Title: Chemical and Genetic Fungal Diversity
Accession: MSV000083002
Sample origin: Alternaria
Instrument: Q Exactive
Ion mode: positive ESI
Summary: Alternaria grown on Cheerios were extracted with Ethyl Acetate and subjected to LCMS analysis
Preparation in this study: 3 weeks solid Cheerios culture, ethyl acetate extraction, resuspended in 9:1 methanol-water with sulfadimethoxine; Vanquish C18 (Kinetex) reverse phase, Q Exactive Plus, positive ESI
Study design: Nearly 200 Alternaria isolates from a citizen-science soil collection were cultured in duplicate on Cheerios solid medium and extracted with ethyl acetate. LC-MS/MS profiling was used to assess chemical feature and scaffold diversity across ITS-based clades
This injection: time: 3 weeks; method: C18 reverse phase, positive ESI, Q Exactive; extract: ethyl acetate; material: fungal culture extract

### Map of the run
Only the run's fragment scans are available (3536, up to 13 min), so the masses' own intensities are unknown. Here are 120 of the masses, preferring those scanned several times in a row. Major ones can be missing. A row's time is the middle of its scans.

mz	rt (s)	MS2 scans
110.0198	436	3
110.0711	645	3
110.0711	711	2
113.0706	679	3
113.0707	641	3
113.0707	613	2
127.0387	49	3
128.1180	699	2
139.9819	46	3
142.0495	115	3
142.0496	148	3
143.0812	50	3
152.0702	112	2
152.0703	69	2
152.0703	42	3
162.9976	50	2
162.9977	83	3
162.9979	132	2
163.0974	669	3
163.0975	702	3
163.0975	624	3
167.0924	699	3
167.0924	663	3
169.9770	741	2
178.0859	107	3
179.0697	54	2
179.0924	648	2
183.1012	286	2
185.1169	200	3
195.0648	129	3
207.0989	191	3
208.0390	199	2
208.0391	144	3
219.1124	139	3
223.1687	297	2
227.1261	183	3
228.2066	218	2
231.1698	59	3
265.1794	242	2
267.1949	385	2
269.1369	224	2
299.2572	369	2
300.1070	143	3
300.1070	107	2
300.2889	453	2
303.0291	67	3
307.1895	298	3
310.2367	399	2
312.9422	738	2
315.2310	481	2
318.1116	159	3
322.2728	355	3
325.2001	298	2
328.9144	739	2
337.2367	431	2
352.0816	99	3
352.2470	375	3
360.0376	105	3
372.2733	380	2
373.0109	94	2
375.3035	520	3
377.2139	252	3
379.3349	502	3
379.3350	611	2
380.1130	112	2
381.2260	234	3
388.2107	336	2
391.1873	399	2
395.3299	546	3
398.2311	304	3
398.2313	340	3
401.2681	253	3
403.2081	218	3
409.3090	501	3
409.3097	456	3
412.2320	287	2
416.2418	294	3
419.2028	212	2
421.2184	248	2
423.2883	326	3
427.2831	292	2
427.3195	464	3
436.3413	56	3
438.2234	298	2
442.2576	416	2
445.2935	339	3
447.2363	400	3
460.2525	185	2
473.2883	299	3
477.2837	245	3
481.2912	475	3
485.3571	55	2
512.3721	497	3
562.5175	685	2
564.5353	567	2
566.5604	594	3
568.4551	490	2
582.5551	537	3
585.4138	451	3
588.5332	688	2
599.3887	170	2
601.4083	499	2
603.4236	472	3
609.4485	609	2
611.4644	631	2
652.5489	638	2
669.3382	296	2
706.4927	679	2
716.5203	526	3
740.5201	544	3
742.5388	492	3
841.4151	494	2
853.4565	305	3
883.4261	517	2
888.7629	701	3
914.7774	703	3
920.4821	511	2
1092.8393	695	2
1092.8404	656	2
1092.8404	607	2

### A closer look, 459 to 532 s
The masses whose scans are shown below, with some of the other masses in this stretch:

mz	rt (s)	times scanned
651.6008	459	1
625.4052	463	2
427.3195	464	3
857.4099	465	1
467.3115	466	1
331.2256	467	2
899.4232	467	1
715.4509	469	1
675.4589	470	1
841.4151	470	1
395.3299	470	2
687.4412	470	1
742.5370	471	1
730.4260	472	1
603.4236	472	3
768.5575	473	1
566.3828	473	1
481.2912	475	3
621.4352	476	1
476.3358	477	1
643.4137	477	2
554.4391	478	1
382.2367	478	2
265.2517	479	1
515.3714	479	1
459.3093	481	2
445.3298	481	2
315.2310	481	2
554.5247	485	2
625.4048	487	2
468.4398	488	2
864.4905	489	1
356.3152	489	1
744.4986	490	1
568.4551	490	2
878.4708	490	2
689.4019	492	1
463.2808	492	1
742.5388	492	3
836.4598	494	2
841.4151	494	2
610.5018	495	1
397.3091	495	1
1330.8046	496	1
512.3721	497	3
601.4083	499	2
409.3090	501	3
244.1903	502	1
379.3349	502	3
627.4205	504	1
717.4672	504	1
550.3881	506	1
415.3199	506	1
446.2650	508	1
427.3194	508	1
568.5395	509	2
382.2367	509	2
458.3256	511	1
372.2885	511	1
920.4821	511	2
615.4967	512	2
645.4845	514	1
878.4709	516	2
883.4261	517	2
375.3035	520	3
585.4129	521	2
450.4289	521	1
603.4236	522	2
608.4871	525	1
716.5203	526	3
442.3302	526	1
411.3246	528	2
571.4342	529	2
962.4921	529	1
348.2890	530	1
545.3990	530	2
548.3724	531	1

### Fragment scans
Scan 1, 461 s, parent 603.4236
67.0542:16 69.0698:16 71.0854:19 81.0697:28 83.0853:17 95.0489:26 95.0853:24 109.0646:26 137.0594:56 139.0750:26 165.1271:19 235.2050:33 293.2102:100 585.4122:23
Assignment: Ion formula probably C36H59O7+. Confidence 0.85.
Peaks:
- 67.0542: C5H7+
- 69.0698: C5H9+
- 71.0854: C5H11+
- 81.0697: C6H9+
- 83.0853: C6H11+
- 95.0489: C6H7O+
- 95.0853: C7H11+
- 109.0646: C7H9O+
- 137.0594: C8H9O2+
- 139.0750: C8H11O2+
- 165.1271: C11H17O+
- 235.2050: C16H27O+
- 293.2102: C18H29O3+
- 585.4122: C36H57O6+ (H2O lost)

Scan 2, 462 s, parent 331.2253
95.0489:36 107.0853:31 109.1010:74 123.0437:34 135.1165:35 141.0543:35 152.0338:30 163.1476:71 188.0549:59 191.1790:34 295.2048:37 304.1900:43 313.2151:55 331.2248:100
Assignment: Composition C21H31O3+; not identified further. Confidence 0.97.
Peaks:
- 95.0489: C6H7O+
- 107.0853: C8H11+
- 109.1010: C8H13+
- 123.0437: C7H7O2+
- 135.1165: C10H15+
- 141.0543: C7H9O3+
- 163.1476: C12H19+
- 191.1790: C14H23+
- 295.2048: C21H27O+ (2 H2O lost)
- 313.2151: C21H29O2+ (H2O lost)
- 331.2248: C21H31O3+ precursor

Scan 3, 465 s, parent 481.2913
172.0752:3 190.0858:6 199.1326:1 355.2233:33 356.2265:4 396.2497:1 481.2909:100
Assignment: Likely formula C28H42O5 ([M+Na]+, ion C28H42NaO5+). Confidence 0.82. Likely class: Prenol lipids.
Peaks:
- 355.2233: C21H32NaO3+
- 481.2909: C28H42NaO5+ precursor

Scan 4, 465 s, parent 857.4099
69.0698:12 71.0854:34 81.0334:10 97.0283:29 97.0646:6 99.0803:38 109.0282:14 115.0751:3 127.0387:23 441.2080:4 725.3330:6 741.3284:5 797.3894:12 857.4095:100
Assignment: Mass differences fit C2H4O2 to 797.3894. By mass alone: 127.0387 C6H7O3+, 115.0751 C6H11O2+, 109.0282 C6H5O2+, 99.0803 C6H11O+, 97.0646 C6H9O+, 97.0283 C5H5O2+, 81.0334 C5H5O+, 71.0854 C5H11+, 69.0698 C5H9+.

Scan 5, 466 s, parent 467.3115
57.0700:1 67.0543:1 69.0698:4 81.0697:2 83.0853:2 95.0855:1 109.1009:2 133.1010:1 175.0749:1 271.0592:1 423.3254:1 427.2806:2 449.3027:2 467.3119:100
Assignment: Likely formula C28H44O4 ([M+Na]+, ion C28H44NaO4+). This scan alone may not settle the call. Confidence 0.75.
Peaks:
- 57.0700: C4H9+
- 67.0543: C5H7+
- 69.0698: C5H9+
- 81.0697: C6H9+
- 83.0853: C6H11+
- 95.0855: C7H11+
- 109.1009: C8H13+
- 175.0749: C11H11O2+
- 427.2806: C25H40NaO4+ (C3H4 lost)
- 449.3027: C28H42NaO3+ (H2O lost)
- 467.3119: C28H44NaO4+ precursor

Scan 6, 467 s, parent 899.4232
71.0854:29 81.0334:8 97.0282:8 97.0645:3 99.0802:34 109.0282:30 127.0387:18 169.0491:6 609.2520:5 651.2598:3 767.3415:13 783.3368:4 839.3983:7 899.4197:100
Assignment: Ion formula probably C42H68NaO19+. Confidence 0.51.
Peaks:
- 71.0854: C5H11+
- 81.0334: C5H5O+
- 97.0282: C5H5O2+
- 97.0645: C6H9O+
- 99.0802: C6H11O+
- 109.0282: C6H5O2+
- 127.0387: C6H7O3+
- 169.0491: C8H9O4+
- 651.2598: C30H44NaO14+
- 783.3368: C36H56NaO17+
- 899.4197: C42H68NaO19+ precursor

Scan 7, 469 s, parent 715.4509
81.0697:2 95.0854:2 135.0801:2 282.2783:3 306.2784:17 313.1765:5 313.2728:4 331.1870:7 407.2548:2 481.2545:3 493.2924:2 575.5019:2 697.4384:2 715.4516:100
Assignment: By mass alone: 135.0801 C9H11O+, 95.0854 C7H11+, 81.0697 C6H9+.

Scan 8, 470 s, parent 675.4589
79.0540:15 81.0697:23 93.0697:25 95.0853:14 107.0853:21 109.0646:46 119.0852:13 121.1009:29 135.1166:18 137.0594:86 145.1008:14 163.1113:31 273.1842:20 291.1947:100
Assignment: Formula candidates: C43H63O6+ 0.68. Top candidate: [M+H]+ of C43H62O6. Assuming C43H63O6+: fragments: 291.1947 C18H27O3+, 273.1842 C18H25O2+, 163.1113 C11H15O+, 145.1008 C11H13+, 137.0594 C8H9O2+, 135.1166 C10H15+, 119.0852 C9H11+, 109.0646 C7H9O+, 107.0853 C8H11+, 95.0853 C7H11+, 93.0697 C7H9+, 81.0697 C6H9+, 79.0540 C6H7+.

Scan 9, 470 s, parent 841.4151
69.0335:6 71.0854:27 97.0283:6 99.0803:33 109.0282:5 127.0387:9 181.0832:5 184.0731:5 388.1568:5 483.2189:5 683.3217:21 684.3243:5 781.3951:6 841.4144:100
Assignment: Ion formula probably C40H66NaO17+. Confidence 0.59.
Peaks:
- 69.0335: C4H5O+
- 71.0854: C5H11+
- 97.0283: C5H5O2+
- 99.0803: C6H11O+
- 109.0282: C6H5O2+
- 127.0387: C6H7O3+
- 181.0832: C8H14NaO3+
- 483.2189: C22H36NaO10+
- 683.3217: C32H52NaO14+
- 781.3951: C38H62NaO15+ (C2H4O2 lost)
- 841.4144: C40H66NaO17+ precursor

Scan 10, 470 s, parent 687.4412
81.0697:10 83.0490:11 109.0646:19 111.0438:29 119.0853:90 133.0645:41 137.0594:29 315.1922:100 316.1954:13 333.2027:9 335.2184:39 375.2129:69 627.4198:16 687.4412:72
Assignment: Mass differences fit C2H4O2 to 627.4198. By mass alone: 137.0594 C8H9O2+, 119.0853 C9H11+, 111.0438 C6H7O2+, 109.0646 C7H9O+, 83.0490 C5H7O+, 81.0697 C6H9+. Formula candidates: C38H64NaO9+ 0.31.

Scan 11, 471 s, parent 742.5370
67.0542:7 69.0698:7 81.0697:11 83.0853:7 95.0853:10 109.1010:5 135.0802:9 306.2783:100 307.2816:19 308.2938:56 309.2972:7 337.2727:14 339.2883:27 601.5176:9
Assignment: Tentatively LNAPE 18:1/N-18:2, CCCCCC=CCC=CCCCCCCCC(=O)NCCOP(=O)(O)OCC(O)COC(=O)CCCCCCCC=CCCCCCCCC or a related isomer (C41H76NO8P, [M+H]+). Confidence 0.55.
Peaks:
- 67.0542: C5H7+
- 69.0698: C5H9+
- 81.0697: C6H9+
- 83.0853: C6H11+
- 95.0853: C7H11+
- 109.1010: C8H13+
- 135.0802: C9H11O+
- 306.2783: C20H36NO+
- 308.2938: C20H38NO+
- 337.2727: C21H37O3+
- 339.2883: C21H39O3+
- 601.5176: C39H69O4+

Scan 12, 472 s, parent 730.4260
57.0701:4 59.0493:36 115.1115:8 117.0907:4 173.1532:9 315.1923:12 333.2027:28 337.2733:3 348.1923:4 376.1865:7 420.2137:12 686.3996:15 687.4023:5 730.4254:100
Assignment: By mass alone: 173.1532 C10H21O2+, 117.0907 C6H13O2+, 115.1115 C7H15O+, 59.0493 C3H7O+, 57.0701 C4H9+.

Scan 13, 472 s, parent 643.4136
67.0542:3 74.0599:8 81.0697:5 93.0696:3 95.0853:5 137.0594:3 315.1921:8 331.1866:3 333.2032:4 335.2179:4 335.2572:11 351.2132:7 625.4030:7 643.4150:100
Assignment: Mass differences fit H2O to 625.4030. By mass alone: 137.0594 C8H9O2+, 95.0853 C7H11+, 93.0696 C7H9+, 81.0697 C6H9+, 74.0599 C3H8NO+, 67.0542 C5H7+.

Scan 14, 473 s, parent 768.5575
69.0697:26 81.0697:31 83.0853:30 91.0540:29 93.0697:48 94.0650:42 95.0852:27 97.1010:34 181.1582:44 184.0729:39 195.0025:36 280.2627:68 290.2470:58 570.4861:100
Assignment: By mass alone: 97.1010 C7H13+, 95.0852 C7H11+, 94.0650 C6H8N+, 93.0697 C7H9+, 91.0540 C7H7+, 83.0853 C6H11+, 81.0697 C6H9+, 69.0697 C5H9+. Possible markers: 91.0540 (benzyl or tropylium).

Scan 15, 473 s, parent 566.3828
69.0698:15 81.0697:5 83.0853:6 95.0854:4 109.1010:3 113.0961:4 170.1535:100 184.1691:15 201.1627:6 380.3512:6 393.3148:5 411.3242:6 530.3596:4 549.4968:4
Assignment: Ion formula probably C35H52NO5+. This ion alone may not settle the call. Confidence 0.76.
Peaks:
- 69.0698: C5H9+
- 81.0697: C6H9+
- 83.0853: C6H11+
- 95.0854: C7H11+
- 170.1535: C10H20NO+
- 184.1691: C11H22NO+
- 201.1627: C15H21+
- 380.3512: C24H46NO2+
- 393.3148: C28H41O+
- 411.3242: C28H43O2+

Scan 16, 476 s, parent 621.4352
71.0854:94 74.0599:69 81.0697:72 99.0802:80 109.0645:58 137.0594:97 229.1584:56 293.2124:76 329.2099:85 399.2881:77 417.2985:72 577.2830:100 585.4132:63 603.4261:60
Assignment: Ion formula probably C36H61O8+. This ion alone may not settle the call. Confidence 0.66.
Peaks:
- 71.0854: C5H11+
- 81.0697: C6H9+
- 99.0802: C6H11O+
- 109.0645: C7H9O+
- 137.0594: C8H9O2+
- 229.1584: C16H21O+
- 329.2099: C21H29O3+
- 399.2881: C26H39O3+
- 417.2985: C26H41O4+
- 585.4132: C36H57O6+ (2 H2O lost)
- 603.4261: C36H59O7+ (H2O lost)

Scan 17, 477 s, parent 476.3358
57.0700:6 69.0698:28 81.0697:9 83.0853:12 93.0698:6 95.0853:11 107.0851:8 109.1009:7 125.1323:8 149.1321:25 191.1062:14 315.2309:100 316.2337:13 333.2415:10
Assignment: This mass peaks at the same time as that of scan 3, and the two masses fit one molecule, C28H42O5, as [M+Na]+ there and [M+NH4]+ here. That would make the ion C28H46NO5+.
Peaks:
- 57.0700: C4H9+
- 69.0698: C5H9+
- 81.0697: C6H9+
- 83.0853: C6H11+
- 93.0698: C7H9+
- 95.0853: C7H11+
- 107.0851: C8H11+
- 109.1009: C8H13+
- 125.1323: C9H17+
- 149.1321: C11H17+
- 191.1062: C12H15O2+
- 315.2309: C21H31O2+
- 333.2415: C21H33O3+

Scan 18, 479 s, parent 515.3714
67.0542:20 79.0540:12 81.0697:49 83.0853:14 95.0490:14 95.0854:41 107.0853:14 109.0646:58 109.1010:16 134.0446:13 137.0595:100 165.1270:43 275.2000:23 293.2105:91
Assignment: Ion formula probably C32H51O5+. Confidence 0.85.
Peaks:
- 67.0542: C5H7+
- 79.0540: C6H7+
- 81.0697: C6H9+
- 83.0853: C6H11+
- 95.0490: C6H7O+
- 95.0854: C7H11+
- 107.0853: C8H11+
- 109.0646: C7H9O+
- 109.1010: C8H13+
- 137.0595: C8H9O2+
- 165.1270: C11H17O+
- 275.2000: C18H27O2+
- 293.2105: C18H29O3+

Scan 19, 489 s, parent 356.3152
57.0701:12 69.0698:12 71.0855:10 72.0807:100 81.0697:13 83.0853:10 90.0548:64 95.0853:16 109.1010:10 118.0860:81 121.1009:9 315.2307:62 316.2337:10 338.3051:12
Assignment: Likely formula C21H41NO3 ([M+H]+, ion C21H42NO3+). Confidence 0.98. Likely class: Carboxylic acids and derivatives.
Peaks:
- 57.0701: C4H9+
- 69.0698: C5H9+
- 71.0855: C5H11+
- 72.0807: C4H10N+
- 81.0697: C6H9+
- 83.0853: C6H11+
- 90.0548: C3H8NO2+
- 95.0853: C7H11+
- 109.1010: C8H13+
- 118.0860: C5H12NO2+
- 338.3051: C21H40NO2+ (H2O lost)

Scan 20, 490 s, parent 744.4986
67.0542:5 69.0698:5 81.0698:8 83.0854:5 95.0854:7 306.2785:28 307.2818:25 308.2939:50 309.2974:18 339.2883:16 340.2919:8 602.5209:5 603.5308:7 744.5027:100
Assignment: By mass alone: 95.0854 C7H11+, 83.0854 C6H11+, 81.0698 C6H9+, 69.0698 C5H9+, 67.0542 C5H7+.

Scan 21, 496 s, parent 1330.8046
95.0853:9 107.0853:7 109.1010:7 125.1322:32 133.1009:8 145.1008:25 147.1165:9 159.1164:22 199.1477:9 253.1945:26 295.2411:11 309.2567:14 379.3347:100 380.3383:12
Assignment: By mass alone: 159.1164 C12H15+, 147.1165 C11H15+, 145.1008 C11H13+, 125.1322 C9H17+, 109.1010 C8H13+, 107.0853 C8H11+, 95.0853 C7H11+.

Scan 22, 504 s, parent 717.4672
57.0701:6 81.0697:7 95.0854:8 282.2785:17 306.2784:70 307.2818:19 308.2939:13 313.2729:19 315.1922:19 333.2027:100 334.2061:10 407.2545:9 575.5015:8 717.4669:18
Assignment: By mass alone: 95.0854 C7H11+, 81.0697 C6H9+, 57.0701 C4H9+.

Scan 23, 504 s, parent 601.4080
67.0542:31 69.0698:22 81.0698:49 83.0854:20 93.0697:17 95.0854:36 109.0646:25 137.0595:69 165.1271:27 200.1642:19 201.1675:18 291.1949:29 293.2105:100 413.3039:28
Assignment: Ion formula probably C36H57O7+. Confidence 0.56.
Peaks:
- 67.0542: C5H7+
- 69.0698: C5H9+
- 81.0698: C6H9+
- 83.0854: C6H11+
- 93.0697: C7H9+
- 95.0854: C7H11+
- 109.0646: C7H9O+
- 137.0595: C8H9O2+
- 165.1271: C11H17O+
- 291.1949: C18H27O3+
- 293.2105: C18H29O3+
- 413.3039: C27H41O3+

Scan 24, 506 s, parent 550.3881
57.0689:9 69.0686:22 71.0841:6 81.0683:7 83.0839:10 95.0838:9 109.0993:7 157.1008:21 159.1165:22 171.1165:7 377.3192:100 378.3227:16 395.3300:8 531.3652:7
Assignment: Likely formula C35H48O4 ([M+NH4]+, ion C35H52NO4+). Confidence 0.98. Likely class: Steroids and steroid derivatives.
Peaks:
- 57.0689: C4H9+
- 157.1008: C12H13+
- 159.1165: C12H15+
- 171.1165: C13H15+
- 377.3192: C28H41+
- 395.3300: C28H43O+

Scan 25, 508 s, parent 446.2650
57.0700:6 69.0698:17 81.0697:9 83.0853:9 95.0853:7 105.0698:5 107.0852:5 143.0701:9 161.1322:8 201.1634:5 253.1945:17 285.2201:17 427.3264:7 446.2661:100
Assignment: Composition C27H37NNaO3+; not identified further. This ion alone may not settle the call. Confidence 0.93.
Peaks:
- 57.0700: C4H9+
- 69.0698: C5H9+
- 81.0697: C6H9+
- 83.0853: C6H11+
- 95.0853: C7H11+
- 105.0698: C8H9+
- 107.0852: C8H11+
- 143.0701: C7H11O3+
- 161.1322: C12H17+
- 201.1634: C15H21+
- 253.1945: C19H25+
- 285.2201: C20H29O+
- 446.2661: C27H37NNaO3+ precursor

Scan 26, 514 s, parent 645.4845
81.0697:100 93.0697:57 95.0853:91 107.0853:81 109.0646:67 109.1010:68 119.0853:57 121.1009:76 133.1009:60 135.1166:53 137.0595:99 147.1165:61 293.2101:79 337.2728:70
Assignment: By mass alone: 147.1165 C11H15+, 137.0595 C8H9O2+, 135.1166 C10H15+, 119.0853 C9H11+, 109.1010 C8H13+, 109.0646 C7H9O+, 107.0853 C8H11+, 95.0853 C7H11+, 93.0697 C7H9+, 81.0697 C6H9+. Formula candidates: C36H70O7P+ 0.32.

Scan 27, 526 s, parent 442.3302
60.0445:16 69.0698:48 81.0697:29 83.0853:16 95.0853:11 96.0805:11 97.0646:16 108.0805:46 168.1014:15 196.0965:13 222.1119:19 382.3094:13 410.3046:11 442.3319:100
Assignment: Composition C28H44NO3+; not identified further. Confidence 0.97.
Peaks:
- 60.0445: C2H6NO+
- 69.0698: C5H9+
- 81.0697: C6H9+
- 83.0853: C6H11+
- 95.0853: C7H11+
- 96.0805: C6H10N+
- 97.0646: C6H9O+
- 108.0805: C7H10N+
- 168.1014: C9H14NO2+
- 196.0965: C10H14NO3+
- 222.1119: C12H16NO3+
- 382.3094: C26H40NO+ (C2H4O2 lost)
- 410.3046: C27H40NO2+ (CH4O lost)
- 442.3319: C28H44NO3+ precursor

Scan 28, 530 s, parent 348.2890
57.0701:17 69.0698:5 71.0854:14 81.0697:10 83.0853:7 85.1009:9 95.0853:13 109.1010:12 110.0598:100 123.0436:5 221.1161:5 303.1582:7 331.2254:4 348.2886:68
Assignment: Composition C22H38NO2+; not identified further. Confidence 0.99.
Peaks:
- 57.0701: C4H9+
- 69.0698: C5H9+
- 71.0854: C5H11+
- 81.0697: C6H9+
- 83.0853: C6H11+
- 85.1009: C6H13+
- 95.0853: C7H11+
- 109.1010: C8H13+
- 110.0598: C6H8NO+
- 123.0436: C7H7O2+
- 348.2886: C22H38NO2+ precursor

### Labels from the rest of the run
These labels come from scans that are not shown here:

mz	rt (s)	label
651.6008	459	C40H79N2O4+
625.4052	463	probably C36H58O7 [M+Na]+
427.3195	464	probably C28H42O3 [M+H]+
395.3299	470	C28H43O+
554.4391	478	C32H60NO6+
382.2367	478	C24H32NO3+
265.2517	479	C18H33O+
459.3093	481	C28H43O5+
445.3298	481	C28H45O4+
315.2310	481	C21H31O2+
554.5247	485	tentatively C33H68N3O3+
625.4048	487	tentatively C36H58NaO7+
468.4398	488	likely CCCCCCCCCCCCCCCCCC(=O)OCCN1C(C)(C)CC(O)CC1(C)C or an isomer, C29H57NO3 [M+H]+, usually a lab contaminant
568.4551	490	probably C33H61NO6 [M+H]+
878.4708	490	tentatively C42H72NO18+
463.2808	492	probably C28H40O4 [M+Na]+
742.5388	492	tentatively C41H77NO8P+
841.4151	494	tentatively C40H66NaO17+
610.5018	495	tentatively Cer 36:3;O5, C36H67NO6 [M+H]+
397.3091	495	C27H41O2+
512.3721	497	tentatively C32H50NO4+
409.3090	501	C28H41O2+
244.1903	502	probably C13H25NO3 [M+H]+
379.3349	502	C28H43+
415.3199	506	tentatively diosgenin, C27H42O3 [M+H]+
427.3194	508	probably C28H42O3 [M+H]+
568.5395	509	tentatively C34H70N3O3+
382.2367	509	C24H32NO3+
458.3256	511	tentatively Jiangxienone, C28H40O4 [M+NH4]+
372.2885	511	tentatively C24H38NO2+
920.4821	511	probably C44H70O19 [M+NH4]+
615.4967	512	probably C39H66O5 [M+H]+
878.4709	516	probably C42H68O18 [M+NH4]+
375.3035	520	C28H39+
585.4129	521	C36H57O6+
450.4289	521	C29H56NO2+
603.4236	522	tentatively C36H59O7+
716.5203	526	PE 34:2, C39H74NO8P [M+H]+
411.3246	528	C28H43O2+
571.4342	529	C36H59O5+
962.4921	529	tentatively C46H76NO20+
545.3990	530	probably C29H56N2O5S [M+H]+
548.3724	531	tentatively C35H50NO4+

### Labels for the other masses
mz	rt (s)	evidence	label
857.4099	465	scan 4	unknown
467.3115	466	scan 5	probably C28H44O4 [M+Na]+
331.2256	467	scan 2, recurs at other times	C21H31O3+ (perhaps background, or a peak's tail)
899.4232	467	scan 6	tentatively C42H68NaO19+
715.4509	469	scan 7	unknown
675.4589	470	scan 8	unknown
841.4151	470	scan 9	tentatively C40H66NaO17+
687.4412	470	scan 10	unknown
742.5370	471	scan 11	tentatively LNAPE 18:1/N-18:2 or an isomer, C41H76NO8P [M+H]+
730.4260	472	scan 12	unknown
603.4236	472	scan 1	tentatively C36H59O7+
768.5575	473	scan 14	unknown
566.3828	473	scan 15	tentatively C35H52NO5+
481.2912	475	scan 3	probably C28H42O5 [M+Na]+
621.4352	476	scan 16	tentatively C36H61O8+
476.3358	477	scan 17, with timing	probably [M+NH4]+ of the molecule that gives 481.2912 (C28H42O5)
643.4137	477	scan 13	unknown
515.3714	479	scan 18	tentatively C32H51O5+
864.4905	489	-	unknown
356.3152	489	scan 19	probably C21H41NO3 [M+H]+
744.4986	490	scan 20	unknown
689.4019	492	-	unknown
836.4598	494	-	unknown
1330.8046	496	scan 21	unknown
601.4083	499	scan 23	tentatively C36H57O7+
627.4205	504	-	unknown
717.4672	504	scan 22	unknown
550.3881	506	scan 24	probably C35H48O4 [M+NH4]+
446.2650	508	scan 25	probably C27H37NNaO3+
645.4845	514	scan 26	unknown
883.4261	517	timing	probably [M+Na]+ of the molecule that gives 878.4709 (C42H68O18)
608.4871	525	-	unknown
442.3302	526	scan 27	C28H44NO3+
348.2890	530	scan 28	C22H38NO2+

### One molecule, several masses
- At 475 s, 2 masses probably come from one molecule, C28H42O5: 481.2912 [M+Na]+ and 476.3358 [M+NH4]+.
- At 516 s, 2 masses probably come from one molecule, C42H68O18: 878.4709 [M+NH4]+ and 883.4261 [M+Na]+.